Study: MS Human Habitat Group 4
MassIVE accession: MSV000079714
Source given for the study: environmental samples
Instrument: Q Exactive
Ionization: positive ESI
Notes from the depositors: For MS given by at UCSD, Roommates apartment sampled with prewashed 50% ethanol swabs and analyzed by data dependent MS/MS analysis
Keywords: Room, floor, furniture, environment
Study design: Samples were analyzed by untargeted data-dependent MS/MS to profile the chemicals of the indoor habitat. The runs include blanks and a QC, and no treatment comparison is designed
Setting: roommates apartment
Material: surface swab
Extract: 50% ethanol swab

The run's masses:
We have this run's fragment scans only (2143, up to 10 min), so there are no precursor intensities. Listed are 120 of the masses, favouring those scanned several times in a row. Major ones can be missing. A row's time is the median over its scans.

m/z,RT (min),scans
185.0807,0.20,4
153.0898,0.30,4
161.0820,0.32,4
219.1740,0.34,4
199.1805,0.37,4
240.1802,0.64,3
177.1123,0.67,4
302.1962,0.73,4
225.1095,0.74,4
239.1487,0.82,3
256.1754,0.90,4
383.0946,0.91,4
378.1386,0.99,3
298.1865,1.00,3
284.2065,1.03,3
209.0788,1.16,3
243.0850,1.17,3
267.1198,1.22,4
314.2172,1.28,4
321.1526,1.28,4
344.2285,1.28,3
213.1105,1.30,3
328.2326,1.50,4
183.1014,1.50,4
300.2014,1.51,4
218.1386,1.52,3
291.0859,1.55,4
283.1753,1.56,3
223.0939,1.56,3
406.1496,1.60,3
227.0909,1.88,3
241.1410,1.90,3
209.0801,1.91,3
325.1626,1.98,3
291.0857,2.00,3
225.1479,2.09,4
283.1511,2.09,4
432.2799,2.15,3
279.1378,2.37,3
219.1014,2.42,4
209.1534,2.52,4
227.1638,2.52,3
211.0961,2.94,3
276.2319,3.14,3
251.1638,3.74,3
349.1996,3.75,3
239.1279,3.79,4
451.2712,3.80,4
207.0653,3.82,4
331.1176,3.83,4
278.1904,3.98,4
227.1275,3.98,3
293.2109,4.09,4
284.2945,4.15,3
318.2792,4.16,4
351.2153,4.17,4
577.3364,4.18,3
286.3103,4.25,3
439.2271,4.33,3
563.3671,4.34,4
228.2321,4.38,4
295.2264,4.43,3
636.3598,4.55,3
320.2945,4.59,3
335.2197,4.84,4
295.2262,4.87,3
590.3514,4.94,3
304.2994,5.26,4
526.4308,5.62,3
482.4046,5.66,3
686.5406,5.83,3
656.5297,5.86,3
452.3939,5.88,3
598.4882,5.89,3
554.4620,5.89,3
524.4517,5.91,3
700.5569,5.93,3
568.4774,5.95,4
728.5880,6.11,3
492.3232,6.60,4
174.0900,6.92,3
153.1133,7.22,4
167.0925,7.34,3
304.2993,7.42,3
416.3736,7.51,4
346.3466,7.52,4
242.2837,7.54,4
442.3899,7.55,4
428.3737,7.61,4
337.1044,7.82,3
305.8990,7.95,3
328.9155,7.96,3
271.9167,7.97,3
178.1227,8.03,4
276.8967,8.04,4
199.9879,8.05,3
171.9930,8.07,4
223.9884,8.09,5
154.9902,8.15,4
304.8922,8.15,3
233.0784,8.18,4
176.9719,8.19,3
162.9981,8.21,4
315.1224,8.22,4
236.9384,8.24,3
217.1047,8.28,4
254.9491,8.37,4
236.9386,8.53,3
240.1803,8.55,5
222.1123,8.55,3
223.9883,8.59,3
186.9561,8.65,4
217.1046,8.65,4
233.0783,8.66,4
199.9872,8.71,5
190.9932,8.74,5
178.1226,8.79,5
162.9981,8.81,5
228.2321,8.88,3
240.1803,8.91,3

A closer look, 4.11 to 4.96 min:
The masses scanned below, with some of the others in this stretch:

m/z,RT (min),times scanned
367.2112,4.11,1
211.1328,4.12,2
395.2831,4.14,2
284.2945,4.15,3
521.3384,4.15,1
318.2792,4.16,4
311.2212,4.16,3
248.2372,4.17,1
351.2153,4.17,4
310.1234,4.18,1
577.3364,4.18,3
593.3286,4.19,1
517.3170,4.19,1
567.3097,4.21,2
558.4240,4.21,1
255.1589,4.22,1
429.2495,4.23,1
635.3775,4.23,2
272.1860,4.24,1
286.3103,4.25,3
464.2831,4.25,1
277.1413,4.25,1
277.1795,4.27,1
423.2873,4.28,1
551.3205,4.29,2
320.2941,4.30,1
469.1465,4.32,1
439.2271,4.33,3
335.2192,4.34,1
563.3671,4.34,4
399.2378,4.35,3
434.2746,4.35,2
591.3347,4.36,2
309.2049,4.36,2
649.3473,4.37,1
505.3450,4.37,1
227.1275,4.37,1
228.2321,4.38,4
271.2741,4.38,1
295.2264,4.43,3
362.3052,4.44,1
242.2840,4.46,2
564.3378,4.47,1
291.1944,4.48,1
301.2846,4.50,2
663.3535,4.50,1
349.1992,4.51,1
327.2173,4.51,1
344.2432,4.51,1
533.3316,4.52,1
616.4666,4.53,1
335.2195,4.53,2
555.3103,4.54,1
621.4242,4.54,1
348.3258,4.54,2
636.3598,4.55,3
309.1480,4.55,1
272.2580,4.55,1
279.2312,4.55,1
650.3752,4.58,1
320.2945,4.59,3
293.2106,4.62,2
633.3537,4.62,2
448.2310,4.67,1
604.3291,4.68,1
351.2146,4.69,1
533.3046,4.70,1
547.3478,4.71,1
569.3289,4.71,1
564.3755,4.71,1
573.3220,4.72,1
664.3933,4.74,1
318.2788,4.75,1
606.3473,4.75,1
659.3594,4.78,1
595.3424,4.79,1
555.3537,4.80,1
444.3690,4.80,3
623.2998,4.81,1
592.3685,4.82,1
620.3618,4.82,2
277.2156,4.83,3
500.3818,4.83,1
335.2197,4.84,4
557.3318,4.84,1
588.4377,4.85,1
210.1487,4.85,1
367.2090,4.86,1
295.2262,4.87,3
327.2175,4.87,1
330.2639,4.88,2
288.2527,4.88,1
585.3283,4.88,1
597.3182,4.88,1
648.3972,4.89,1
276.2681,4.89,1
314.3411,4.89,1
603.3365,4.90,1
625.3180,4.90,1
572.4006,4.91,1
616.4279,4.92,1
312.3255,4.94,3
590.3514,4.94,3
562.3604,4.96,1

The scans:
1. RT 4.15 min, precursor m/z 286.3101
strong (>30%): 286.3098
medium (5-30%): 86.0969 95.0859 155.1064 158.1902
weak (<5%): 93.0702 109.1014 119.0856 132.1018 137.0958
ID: Composition C18H40NO+; not identified further. This scan alone may not settle the call.
Peak formulas, by exact mass:
  86.0969 = C5H12N+
  95.0859 = C7H11+
  109.1014 = C8H13+
  158.1902 = C10H24N+
  286.3098 = C18H40NO+ precursor

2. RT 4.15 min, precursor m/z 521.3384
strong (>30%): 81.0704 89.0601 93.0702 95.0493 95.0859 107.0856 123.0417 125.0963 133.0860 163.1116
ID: Fragments with one fitting formula: 163.1116 C11H15O+, 125.0963 C8H13O+, 107.0856 C8H11+, 95.0859 C7H11+, 95.0493 C6H7O+, 93.0702 C7H9+, 89.0601 C4H9O2+, 81.0704 C6H9+. Commonly read as 89.0601 (polyethylene glycol unit), though other structures fit. No formula scored well. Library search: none.

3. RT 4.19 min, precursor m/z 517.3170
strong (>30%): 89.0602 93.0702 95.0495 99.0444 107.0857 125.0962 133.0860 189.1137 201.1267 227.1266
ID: Fragments with one fitting formula: 125.0962 C8H13O+, 107.0857 C8H11+, 99.0444 C5H7O2+, 95.0495 C6H7O+, 93.0702 C7H9+, 89.0602 C4H9O2+. Commonly read as 89.0602 (polyethylene glycol unit), though other structures fit. Formula candidates: C30H45O7+ 0.21. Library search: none. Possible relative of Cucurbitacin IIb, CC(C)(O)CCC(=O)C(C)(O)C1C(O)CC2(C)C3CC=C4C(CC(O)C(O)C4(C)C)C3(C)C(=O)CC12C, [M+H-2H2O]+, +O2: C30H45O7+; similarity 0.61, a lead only.

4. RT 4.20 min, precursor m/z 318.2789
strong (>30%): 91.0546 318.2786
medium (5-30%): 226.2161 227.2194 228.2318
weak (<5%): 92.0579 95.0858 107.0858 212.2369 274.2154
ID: Likely formula C21H36NO ([M]+, ion C21H36NO+). Likely class: Benzene and substituted derivatives.
Ranked candidates for C21H36NO [M]+:
  CC(=O)CCCCCCCCCC[N+](C)(C)Cc1ccccc1 (in silico) (20%)
  benzyl-dodecanoyl-dimethylazanium, CCCCCCCCCCCC(=O)[N+](C)(C)Cc1ccccc1 (3%)
  not listed (77%)
Peak formulas, by exact mass:
  91.0546 = C7H7+
  212.2369 = C14H30N+
  226.2161 = C14H28NO+
  228.2318 = C14H30NO+
  318.2786 = C21H36NO+ precursor

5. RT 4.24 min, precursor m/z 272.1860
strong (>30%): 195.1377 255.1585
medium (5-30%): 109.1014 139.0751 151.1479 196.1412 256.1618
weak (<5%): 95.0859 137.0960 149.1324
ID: Likely formula C14H22O4 ([M+NH4]+, ion C14H26NO4+).
Ranked candidates for C14H22O4 [M+NH4]+:
  CCC1(C(C)C)OC(=O)C(=C(C)OC(C)=O)C1C (17%)
  CC(C)(C)CC(C)(C)C1=CC(=O)OC1CC(=O)O (6%)
  CCC1(CC)OC(=O)C(=C(C)OC(C)=O)C1(C)C (5%)
  not listed (72%)
Peak formulas, by exact mass:
  109.1014 = C8H13+
  139.0751 = C8H11O2+
  149.1324 = C11H17+
  151.1479 = C11H19+
  195.1377 = C12H19O2+
  255.1585 = C14H23O4+

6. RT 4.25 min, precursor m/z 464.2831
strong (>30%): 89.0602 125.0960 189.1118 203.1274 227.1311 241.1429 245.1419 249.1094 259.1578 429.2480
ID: Composition C22H42NO9+; not identified further. Likely class: Glycerolipids.
Peak formulas, by exact mass:
  89.0602 = C4H9O2+
  125.0960 = C8H13O+
  189.1118 = C9H17O4+
  203.1274 = C10H19O4+
  227.1311 = C15H17NO+•
  241.1429 = C13H21O4+
  245.1419 = C15H19NO2+•
  429.2480 = C22H37O8+

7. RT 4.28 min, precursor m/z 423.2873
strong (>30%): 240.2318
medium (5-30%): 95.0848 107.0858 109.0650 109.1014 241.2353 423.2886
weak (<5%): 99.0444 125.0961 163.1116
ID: Fragments with one fitting formula: 109.1014 C8H13+, 109.0650 C7H9O+, 107.0858 C8H11+. No formula scored well. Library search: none.

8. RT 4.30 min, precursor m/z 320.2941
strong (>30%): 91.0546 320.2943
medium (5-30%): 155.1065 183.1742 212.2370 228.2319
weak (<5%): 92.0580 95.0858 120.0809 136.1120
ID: Composition C21H38NO+; not identified further. Likely class: Benzene and substituted derivatives.
Peak formulas, by exact mass:
  91.0546 = C7H7+
  95.0858 = C7H11+
  120.0809 = C8H10N+
  136.1120 = C9H14N+
  183.1742 = C12H23O+
  212.2370 = C14H30N+
  228.2319 = C14H30NO+
  320.2943 = C21H38NO+ precursor

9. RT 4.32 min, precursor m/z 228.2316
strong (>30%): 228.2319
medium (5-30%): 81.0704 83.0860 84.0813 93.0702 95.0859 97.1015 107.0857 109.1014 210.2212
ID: Composition C14H30NO+; not identified further. Possibly formed in the source.
Peak formulas, by exact mass:
  81.0704 = C6H9+
  83.0860 = C6H11+
  84.0813 = C5H10N+
  93.0702 = C7H9+
  95.0859 = C7H11+
  97.1015 = C7H13+
  107.0857 = C8H11+
  109.1014 = C8H13+
  210.2212 = C14H28N+
  228.2319 = C14H30NO+ precursor

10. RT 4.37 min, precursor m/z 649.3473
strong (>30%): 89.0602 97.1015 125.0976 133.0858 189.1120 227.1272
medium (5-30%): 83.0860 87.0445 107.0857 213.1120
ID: Fragments with one fitting formula: 107.0857 C8H11+, 97.1015 C7H13+, 89.0602 C4H9O2+, 87.0445 C4H7O2+, 83.0860 C6H11+. Commonly read as 89.0602 (polyethylene glycol unit), though other structures fit. Formula candidates: C37H49N2O8+ 0.13. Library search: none.

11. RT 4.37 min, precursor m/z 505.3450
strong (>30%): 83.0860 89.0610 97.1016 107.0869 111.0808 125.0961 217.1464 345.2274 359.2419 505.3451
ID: Fragments with one fitting formula: 125.0961 C8H13O+, 111.0808 C7H11O+, 97.1016 C7H13+, 83.0860 C6H11+. No formula scored well. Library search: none.

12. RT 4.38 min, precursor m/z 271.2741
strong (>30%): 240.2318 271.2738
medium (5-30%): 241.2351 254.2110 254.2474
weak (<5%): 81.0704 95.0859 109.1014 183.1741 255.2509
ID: Likely formula C16H34N2O ([M+H]+, ion C16H35N2O+).
Ranked candidates for C16H34N2O [M+H]+:
  N-[3-(methylamino)propyl]dodecanamide, CCCCCCCCCCCC(=O)NCCCNC (25%)
  not listed (75%)
Peak formulas, by exact mass:
  240.2318 = C15H30NO+
  254.2474 = C16H32NO+
  271.2738 = C16H35N2O+ precursor

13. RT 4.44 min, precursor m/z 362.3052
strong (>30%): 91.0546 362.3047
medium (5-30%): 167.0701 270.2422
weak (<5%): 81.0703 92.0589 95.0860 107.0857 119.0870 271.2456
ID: Likely C[N+](C)(CCCCCCCCCCCCCC(=O)O)Cc1ccccc1 or a close isomer (C23H40NO2, [M]+).
Peak formulas, by exact mass:
  81.0703 = C6H9+
  91.0546 = C7H7+
  95.0860 = C7H11+
  107.0857 = C8H11+
  270.2422 = C16H32NO2+
  362.3047 = C23H40NO2+ precursor

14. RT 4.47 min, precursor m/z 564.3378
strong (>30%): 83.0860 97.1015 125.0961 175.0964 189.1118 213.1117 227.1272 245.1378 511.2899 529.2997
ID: Composition C27H50NO11+; not identified further.
Peak formulas, by exact mass:
  83.0860 = C6H11+
  97.1015 = C7H13+
  125.0961 = C8H13O+
  175.0964 = C8H15O4+
  189.1118 = C9H17O4+
  213.1117 = C11H17O4+
  227.1272 = C12H19O4+
  245.1378 = C12H21O5+
  511.2899 = C27H43O9+
  529.2997 = C27H45O10+

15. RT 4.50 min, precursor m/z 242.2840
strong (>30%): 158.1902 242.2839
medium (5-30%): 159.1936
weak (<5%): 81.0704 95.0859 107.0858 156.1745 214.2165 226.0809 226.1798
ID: Composition C16H36N+; not identified further. Likely class: Organonitrogen compounds.
Peak formulas, by exact mass:
  156.1745 = C10H22N+
  158.1902 = C10H24N+
  242.2839 = C16H36N+ precursor

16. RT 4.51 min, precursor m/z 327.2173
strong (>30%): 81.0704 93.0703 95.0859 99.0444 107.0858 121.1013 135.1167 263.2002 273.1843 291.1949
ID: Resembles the [M+H-H2O]+ spectrum of FA 18:2;O3 (m/z 311.2217); the precursor differs by +O. 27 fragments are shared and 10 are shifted. Ion formula C18H31O5+. The formula is firmer than the structure.
Peak formulas, by exact mass:
  81.0704 = C6H9+
  93.0703 = C7H9+
  95.0859 = C7H11+
  99.0444 = C5H7O2+
  107.0858 = C8H11+
  121.1013 = C9H13+
  135.1167 = C10H15+
  273.1843 = C18H25O2+
  291.1949 = C18H27O3+

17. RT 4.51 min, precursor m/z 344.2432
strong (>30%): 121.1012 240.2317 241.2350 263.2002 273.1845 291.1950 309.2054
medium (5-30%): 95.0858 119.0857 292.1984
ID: Composition C18H34NO5+; not identified further.
Peak formulas, by exact mass:
  95.0858 = C7H11+
  119.0857 = C9H11+
  121.1012 = C9H13+
  240.2317 = C15H30NO+
  263.2002 = C17H27O2+
  273.1845 = C18H25O2+
  291.1950 = C18H27O3+
  309.2054 = C18H29O4+

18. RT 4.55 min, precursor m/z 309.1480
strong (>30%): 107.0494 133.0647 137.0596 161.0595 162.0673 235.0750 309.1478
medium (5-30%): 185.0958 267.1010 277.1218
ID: Composition C20H21O3+; not identified further.
Peak formulas, by exact mass:
  107.0494 = C7H7O+
  133.0647 = C9H9O+
  137.0596 = C8H9O2+
  161.0595 = C10H9O2+
  162.0673 = C10H10O2+•
  185.0958 = C13H13O+
  235.0750 = C16H11O2+
  267.1010 = C17H15O3+
  277.1218 = C19H17O2+
  309.1478 = C20H21O3+ precursor

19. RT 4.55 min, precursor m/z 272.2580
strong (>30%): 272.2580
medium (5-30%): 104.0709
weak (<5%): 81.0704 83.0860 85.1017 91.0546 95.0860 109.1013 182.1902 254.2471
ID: Composition C16H34NO2+; not identified further.
Peak formulas, by exact mass:
  81.0704 = C6H9+
  83.0860 = C6H11+
  85.1017 = C6H13+
  91.0546 = C7H7+
  95.0860 = C7H11+
  104.0709 = C4H10NO2+
  109.1013 = C8H13+
  182.1902 = C12H24N+
  254.2471 = C16H32NO+
  272.2580 = C16H34NO2+ precursor

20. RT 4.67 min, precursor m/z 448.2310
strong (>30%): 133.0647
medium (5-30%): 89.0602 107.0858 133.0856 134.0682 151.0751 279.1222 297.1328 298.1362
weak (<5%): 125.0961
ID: Likely formula C24H30O7 ([M+NH4]+, ion C24H34NO7+).
Peak formulas, by exact mass:
  107.0858 = C8H11+
  125.0961 = C8H13O+
  133.0647 = C9H9O+
  151.0751 = C9H11O2+
  279.1222 = C15H19O5+
  297.1328 = C15H21O6+

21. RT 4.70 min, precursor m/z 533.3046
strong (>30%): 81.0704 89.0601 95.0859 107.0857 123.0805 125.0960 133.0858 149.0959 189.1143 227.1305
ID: Fragments with one fitting formula: 149.0959 C10H13O+, 125.0960 C8H13O+, 123.0805 C8H11O+, 107.0857 C8H11+, 95.0859 C7H11+, 89.0601 C4H9O2+, 81.0704 C6H9+. Commonly read as 89.0601 (polyethylene glycol unit), though other structures fit. No formula scored well. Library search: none.

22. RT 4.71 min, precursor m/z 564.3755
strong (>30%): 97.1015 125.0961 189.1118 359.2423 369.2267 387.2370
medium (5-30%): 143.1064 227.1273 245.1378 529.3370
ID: Likely formula C28H50O10 ([M+NH4]+, ion C28H54NO10+).
Peak formulas, by exact mass:
  97.1015 = C7H13+
  125.0961 = C8H13O+
  143.1064 = C8H15O2+
  189.1118 = C9H17O4+
  227.1273 = C12H19O4+
  245.1378 = C12H21O5+
  359.2423 = C19H35O6+
  387.2370 = C20H35O7+
  529.3370 = C28H49O9+

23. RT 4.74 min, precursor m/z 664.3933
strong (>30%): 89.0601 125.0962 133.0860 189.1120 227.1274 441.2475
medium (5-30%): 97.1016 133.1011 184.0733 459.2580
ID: Likely formula C32H54O13 ([M+NH4]+, ion C32H58NO13+).
Peak formulas, by exact mass:
  89.0601 = C4H9O2+
  97.1016 = C7H13+
  125.0962 = C8H13O+
  189.1120 = C9H17O4+
  227.1274 = C12H19O4+
  441.2475 = C23H37O8+
  459.2580 = C23H39O9+

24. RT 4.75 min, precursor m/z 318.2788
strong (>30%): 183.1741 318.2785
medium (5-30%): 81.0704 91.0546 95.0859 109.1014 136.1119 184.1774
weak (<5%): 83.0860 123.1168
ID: Composition C21H36NO+; not identified further.
Peak formulas, by exact mass:
  81.0704 = C6H9+
  91.0546 = C7H7+
  95.0859 = C7H11+
  109.1014 = C8H13+
  136.1119 = C9H14N+
  183.1741 = C12H23O+
  318.2785 = C21H36NO+ precursor

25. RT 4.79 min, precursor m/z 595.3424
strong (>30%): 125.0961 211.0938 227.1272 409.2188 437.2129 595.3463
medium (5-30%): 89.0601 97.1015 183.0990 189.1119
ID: Tentative composition C30H52NaO10+.
Peak formulas, by exact mass:
  89.0601 = C4H9O2+
  97.1015 = C7H13+
  125.0961 = C8H13O+
  183.0990 = C8H16NaO3+
  189.1119 = C9H17O4+
  211.0938 = C9H16NaO4+
  227.1272 = C12H19O4+
  409.2188 = C20H34NaO7+
  437.2129 = C21H34NaO8+
  595.3463 = C30H52NaO10+ precursor

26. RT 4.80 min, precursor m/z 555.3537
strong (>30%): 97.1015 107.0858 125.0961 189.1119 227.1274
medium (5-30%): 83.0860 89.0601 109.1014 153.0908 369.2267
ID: Fragments with one fitting formula: 125.0961 C8H13O+, 109.1014 C8H13+, 107.0858 C8H11+, 97.1015 C7H13+, 89.0601 C4H9O2+, 83.0860 C6H11+. Commonly read as 89.0601 (polyethylene glycol unit), though other structures fit. Formula candidates: C30H51O9+ 0.31. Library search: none.

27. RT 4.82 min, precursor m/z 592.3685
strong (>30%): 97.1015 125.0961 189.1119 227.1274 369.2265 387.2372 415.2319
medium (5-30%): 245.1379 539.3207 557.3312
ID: Likely formula C29H50O11 ([M+NH4]+, ion C29H54NO11+).
Peak formulas, by exact mass:
  97.1015 = C7H13+
  125.0961 = C8H13O+
  189.1119 = C9H17O4+
  227.1274 = C12H19O4+
  245.1379 = C12H21O5+
  369.2265 = C20H33O6+
  387.2372 = C20H35O7+
  415.2319 = C21H35O8+
  539.3207 = C29H47O9+
  557.3312 = C29H49O10+

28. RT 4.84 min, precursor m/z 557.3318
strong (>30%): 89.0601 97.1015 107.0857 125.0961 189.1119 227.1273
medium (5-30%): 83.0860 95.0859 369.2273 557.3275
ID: Elutes with scan 27, and the two masses fit one molecule, C29H50O11, as [M+NH4]+ there and [M+H-H2O]+ here. That would make the ion C29H49O10+.
Peak formulas, by exact mass:
  83.0860 = C6H11+
  89.0601 = C4H9O2+
  95.0859 = C7H11+
  97.1015 = C7H13+
  107.0857 = C8H11+
  125.0961 = C8H13O+
  189.1119 = C9H17O4+
  227.1273 = C12H19O4+
  369.2273 = C20H33O6+
  557.3275 = C29H49O10+ precursor

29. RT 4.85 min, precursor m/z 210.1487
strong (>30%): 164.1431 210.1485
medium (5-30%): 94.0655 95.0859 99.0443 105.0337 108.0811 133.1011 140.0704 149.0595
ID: Likely formula C12H19NO2 ([M+H]+, ion C12H20NO2+).
Peak formulas, by exact mass:
  94.0655 = C6H8N+
  95.0859 = C7H11+
  99.0443 = C5H7O2+
  105.0337 = C7H5O+
  108.0811 = C7H10N+
  140.0704 = C7H10NO2+
  164.1431 = C11H18N+
  210.1485 = C12H20NO2+ precursor

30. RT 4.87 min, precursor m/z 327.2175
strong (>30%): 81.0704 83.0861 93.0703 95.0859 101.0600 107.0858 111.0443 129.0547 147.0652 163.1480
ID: Tentative composition C18H31O5+.
Peak formulas, by exact mass:
  81.0704 = C6H9+
  83.0861 = C6H11+
  93.0703 = C7H9+
  95.0859 = C7H11+
  101.0600 = C5H9O2+
  107.0858 = C8H11+
  111.0443 = C6H7O2+
  129.0547 = C6H9O3+
  147.0652 = C6H11O4+
  163.1480 = C12H19+

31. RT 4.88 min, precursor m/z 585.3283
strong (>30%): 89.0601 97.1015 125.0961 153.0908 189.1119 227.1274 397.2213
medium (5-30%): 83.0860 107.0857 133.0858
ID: Tentative composition C30H49O11+.
Peak formulas, by exact mass:
  83.0860 = C6H11+
  89.0601 = C4H9O2+
  97.1015 = C7H13+
  107.0857 = C8H11+
  125.0961 = C8H13O+
  153.0908 = C9H13O2+
  189.1119 = C9H17O4+
  227.1274 = C12H19O4+
  397.2213 = C21H33O7+

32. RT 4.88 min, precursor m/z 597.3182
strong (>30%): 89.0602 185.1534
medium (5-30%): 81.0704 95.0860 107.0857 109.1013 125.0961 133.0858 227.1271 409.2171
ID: Fragments with one fitting formula: 125.0961 C8H13O+, 109.1013 C8H13+, 107.0857 C8H11+, 95.0860 C7H11+, 89.0602 C4H9O2+, 81.0704 C6H9+. Commonly read as 89.0602 (polyethylene glycol unit), though other structures fit. No formula scored well. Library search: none.

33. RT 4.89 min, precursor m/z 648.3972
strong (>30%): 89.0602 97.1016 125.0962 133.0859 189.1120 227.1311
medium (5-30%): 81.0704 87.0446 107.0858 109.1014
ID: Tentative composition C32H58NO12+.
Peak formulas, by exact mass:
  81.0704 = C6H9+
  87.0446 = C4H7O2+
  89.0602 = C4H9O2+
  97.1016 = C7H13+
  107.0858 = C8H11+
  109.1014 = C8H13+
  125.0962 = C8H13O+
  189.1120 = C9H17O4+
  227.1311 = C15H17NO+•

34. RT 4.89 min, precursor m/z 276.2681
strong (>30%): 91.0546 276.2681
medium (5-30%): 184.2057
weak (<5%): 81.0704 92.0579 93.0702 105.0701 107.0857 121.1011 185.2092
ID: Composition C19H34N+; not identified further. Likely class: Benzene and substituted derivatives.
Peak formulas, by exact mass:
  91.0546 = C7H7+
  184.2057 = C12H26N+
  276.2681 = C19H34N+ precursor

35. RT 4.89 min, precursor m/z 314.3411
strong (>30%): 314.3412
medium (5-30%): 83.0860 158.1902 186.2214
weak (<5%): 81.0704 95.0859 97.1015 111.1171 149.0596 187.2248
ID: Tentative composition C20H44NO+.
Peak formulas, by exact mass:
  81.0704 = C6H9+
  83.0860 = C6H11+
  95.0859 = C7H11+
  97.1015 = C7H13+
  111.1171 = C8H15+
  158.1902 = C10H24N+
  186.2214 = C12H28N+
  314.3412 = C20H44NO+ precursor

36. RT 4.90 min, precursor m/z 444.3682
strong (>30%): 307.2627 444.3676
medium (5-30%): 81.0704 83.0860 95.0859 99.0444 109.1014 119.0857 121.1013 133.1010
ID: Fragments with one fitting formula: 121.1013 C9H13+, 119.0857 C9H11+, 109.1014 C8H13+, 99.0444 C5H7O2+, 95.0859 C7H11+, 83.0860 C6H11+, 81.0704 C6H9+. Formula candidates: C25H50NO5+ 0.49. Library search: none.

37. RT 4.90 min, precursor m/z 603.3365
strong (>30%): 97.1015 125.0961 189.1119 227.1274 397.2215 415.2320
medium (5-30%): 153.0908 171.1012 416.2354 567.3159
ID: Tentative composition C30H51O12+.
Peak formulas, by exact mass:
  97.1015 = C7H13+
  125.0961 = C8H13O+
  153.0908 = C9H13O2+
  171.1012 = C9H15O3+
  189.1119 = C9H17O4+
  227.1274 = C12H19O4+
  397.2215 = C21H33O7+
  415.2320 = C21H35O8+
  567.3159 = C30H47O10+

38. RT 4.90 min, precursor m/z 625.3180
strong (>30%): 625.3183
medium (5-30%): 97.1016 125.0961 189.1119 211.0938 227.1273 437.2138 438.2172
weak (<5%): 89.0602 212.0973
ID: Tentative composition C30H50NaO12+.
Peak formulas, by exact mass:
  89.0602 = C4H9O2+
  97.1016 = C7H13+
  125.0961 = C8H13O+
  189.1119 = C9H17O4+
  211.0938 = C9H16NaO4+
  227.1273 = C12H19O4+
  437.2138 = C21H34NaO8+
  625.3183 = C30H50NaO12+ precursor

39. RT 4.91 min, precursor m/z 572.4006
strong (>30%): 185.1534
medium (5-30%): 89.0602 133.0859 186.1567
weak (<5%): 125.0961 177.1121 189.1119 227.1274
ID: [M+NH4]+ of C27H54O11, probably CCCCCCCCC(=O)OCCOCCOCCOCCOCCOCCOCCOCCOCCO.
Ranked candidates for C27H54O11 [M+NH4]+:
  CCCCCCCCC(=O)OCCOCCOCCOCCOCCOCCOCCOCCOCCO (73%)
  not listed (27%)
Peak formulas, by exact mass:
  89.0602 = C4H9O2+ from *CCOCCO
  185.1534 = C11H21O2+ from *CCOC(=O)CCCCCCCC

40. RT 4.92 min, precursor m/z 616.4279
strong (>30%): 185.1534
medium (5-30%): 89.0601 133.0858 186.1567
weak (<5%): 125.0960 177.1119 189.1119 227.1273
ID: [M+NH4]+ of C29H58O12; best candidate, uncertain: CCCCCCCCC(=O)OCCOCCOCCOCCOCCOCCOCCOCCOCCOCCO. Likely class: Fatty Acyls.
Ranked candidates for C29H58O12 [M+NH4]+:
  CCCCCCCCC(=O)OCCOCCOCCOCCOCCOCCOCCOCCOCCOCCO (64%)
  not listed (36%)
Peak formulas, by exact mass:
  89.0601 = C4H9O2+
  185.1534 = C11H21O2+

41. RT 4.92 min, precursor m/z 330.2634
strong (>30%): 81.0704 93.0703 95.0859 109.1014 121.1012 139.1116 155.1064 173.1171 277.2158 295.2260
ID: Likely formula C18H32O4 ([M+NH4]+, ion C18H36NO4+).
Peak formulas, by exact mass:
  81.0704 = C6H9+
  93.0703 = C7H9+
  95.0859 = C7H11+
  109.1014 = C8H13+
  121.1012 = C9H13+
  139.1116 = C9H15O+
  155.1064 = C9H15O2+
  173.1171 = C9H17O3+
  277.2158 = C18H29O2+
  295.2260 = C18H31O3+

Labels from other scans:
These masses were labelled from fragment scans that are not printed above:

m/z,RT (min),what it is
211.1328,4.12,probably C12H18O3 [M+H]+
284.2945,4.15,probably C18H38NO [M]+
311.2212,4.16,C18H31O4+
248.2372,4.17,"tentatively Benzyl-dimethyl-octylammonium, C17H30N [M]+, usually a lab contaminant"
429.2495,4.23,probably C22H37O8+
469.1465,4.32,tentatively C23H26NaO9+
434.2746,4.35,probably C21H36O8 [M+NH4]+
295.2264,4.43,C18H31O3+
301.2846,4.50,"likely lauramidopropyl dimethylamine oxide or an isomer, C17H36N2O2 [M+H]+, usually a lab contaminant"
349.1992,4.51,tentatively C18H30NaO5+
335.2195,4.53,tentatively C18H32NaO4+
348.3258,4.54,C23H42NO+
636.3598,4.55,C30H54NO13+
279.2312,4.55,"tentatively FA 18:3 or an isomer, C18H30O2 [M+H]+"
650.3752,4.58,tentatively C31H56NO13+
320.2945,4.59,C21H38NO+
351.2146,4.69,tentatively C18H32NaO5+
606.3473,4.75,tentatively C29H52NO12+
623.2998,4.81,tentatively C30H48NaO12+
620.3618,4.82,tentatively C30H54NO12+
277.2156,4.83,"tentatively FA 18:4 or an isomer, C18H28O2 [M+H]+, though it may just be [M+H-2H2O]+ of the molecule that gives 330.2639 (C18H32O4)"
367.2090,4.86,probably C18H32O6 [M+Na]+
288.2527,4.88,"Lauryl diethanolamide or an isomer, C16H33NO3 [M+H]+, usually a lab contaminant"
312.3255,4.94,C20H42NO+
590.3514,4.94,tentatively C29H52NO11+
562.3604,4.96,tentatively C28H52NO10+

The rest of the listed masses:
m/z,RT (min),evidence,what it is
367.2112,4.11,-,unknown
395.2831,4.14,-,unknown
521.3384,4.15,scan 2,unknown
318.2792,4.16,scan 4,probably C21H36NO [M]+
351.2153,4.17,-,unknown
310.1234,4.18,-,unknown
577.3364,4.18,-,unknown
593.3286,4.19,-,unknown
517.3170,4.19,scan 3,unknown
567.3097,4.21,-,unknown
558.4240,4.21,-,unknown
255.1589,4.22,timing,probably [M+H]+ of the molecule that gives 272.1860 (C14H22O4)
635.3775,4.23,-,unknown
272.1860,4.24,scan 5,probably C14H22O4 [M+NH4]+
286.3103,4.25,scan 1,probably C18H40NO+
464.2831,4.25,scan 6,C22H42NO9+
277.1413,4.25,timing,probably [M+Na]+ of the molecule that gives 272.1860 (C14H22O4)
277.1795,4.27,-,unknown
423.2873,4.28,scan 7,unknown
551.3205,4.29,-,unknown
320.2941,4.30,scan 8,C21H38NO+
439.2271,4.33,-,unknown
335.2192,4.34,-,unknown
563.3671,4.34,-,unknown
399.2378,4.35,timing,probably [M+H-H2O]+ of the molecule that gives 434.2746 (C21H36O8)
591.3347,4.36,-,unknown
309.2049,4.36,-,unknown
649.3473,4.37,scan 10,unknown
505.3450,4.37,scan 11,unknown
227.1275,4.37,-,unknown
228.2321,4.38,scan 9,C14H30NO+
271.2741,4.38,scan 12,probably C16H34N2O [M+H]+
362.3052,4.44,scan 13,"likely C[N+](C)(CCCCCCCCCCCCCC(=O)O)Cc1ccccc1 or an isomer, C23H40NO2 [M]+"
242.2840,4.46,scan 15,C16H36N+
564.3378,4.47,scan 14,C27H50NO11+
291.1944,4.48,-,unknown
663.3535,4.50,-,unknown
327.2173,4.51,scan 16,C18H31O5+
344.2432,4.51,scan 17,C18H34NO5+
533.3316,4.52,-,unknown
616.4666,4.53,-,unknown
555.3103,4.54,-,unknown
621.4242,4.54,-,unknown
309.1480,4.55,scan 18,C20H21O3+
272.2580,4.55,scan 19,C16H34NO2+
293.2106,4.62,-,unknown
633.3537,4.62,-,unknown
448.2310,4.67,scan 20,probably C24H30O7 [M+NH4]+
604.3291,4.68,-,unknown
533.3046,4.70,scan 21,unknown
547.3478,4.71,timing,probably [M+H]+ of the molecule that gives 564.3755 (C28H50O10)
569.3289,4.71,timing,probably [M+Na]+ of the molecule that gives 564.3755 (C28H50O10)
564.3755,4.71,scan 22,probably C28H50O10 [M+NH4]+
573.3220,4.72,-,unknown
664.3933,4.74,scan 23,probably C32H54O13 [M+NH4]+
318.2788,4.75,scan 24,C21H36NO+
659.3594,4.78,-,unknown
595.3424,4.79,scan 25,tentatively C30H52NaO10+
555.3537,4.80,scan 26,unknown
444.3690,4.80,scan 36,unknown
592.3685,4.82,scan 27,probably C29H50O11 [M+NH4]+
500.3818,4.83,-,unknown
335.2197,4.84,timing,probably [M+Na]+ of the molecule that gives 330.2639 (C18H32O4)
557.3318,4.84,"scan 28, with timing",probably [M+H-H2O]+ of the molecule that gives 592.3685 (C29H50O11)
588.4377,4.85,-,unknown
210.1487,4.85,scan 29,probably C12H19NO2 [M+H]+
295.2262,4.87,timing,probably [M+H-H2O]+ of the molecule that gives 330.2639 (C18H32O4)
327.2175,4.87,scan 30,tentatively C18H31O5+
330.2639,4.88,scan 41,probably C18H32O4 [M+NH4]+
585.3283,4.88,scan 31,tentatively C30H49O11+
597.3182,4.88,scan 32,unknown
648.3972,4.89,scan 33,tentatively C32H58NO12+
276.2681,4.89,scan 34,C19H34N+
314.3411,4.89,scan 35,tentatively C20H44NO+
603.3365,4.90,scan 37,tentatively C30H51O12+
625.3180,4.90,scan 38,tentatively C30H50NaO12+
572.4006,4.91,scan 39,"likely CCCCCCCCC(=O)OCCOCCOCCOCCOCCOCCOCCOCCOCCO, C27H54O11 [M+NH4]+, usually a lab contaminant"
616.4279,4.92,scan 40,"tentatively CCCCCCCCC(=O)OCCOCCOCCOCCOCCOCCOCCOCCOCCOCCO, C29H58O12 [M+NH4]+, usually a lab contaminant"

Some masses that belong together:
- At 4.24 min, 3 masses probably come from one molecule, C14H22O4: 272.1860 [M+NH4]+, 255.1589 [M+H]+ and 277.1413 [M+Na]+.
- At 4.35 min, 2 masses probably come from one molecule, C21H36O8: 434.2746 [M+NH4]+ and 399.2378 [M+H-H2O]+.
- At 4.71 min, 3 masses probably come from one molecule, C28H50O10: 564.3755 [M+NH4]+, 547.3478 [M+H]+ and 569.3289 [M+Na]+.
- At 4.82 min, 2 masses probably come from one molecule, C29H50O11: 592.3685 [M+NH4]+ and 557.3318 [M+H-H2O]+.
- At 4.88 min, 3 masses probably come from one molecule, C18H32O4: 330.2639 [M+NH4]+, 335.2197 [M+Na]+ and 295.2262 [M+H-H2O]+.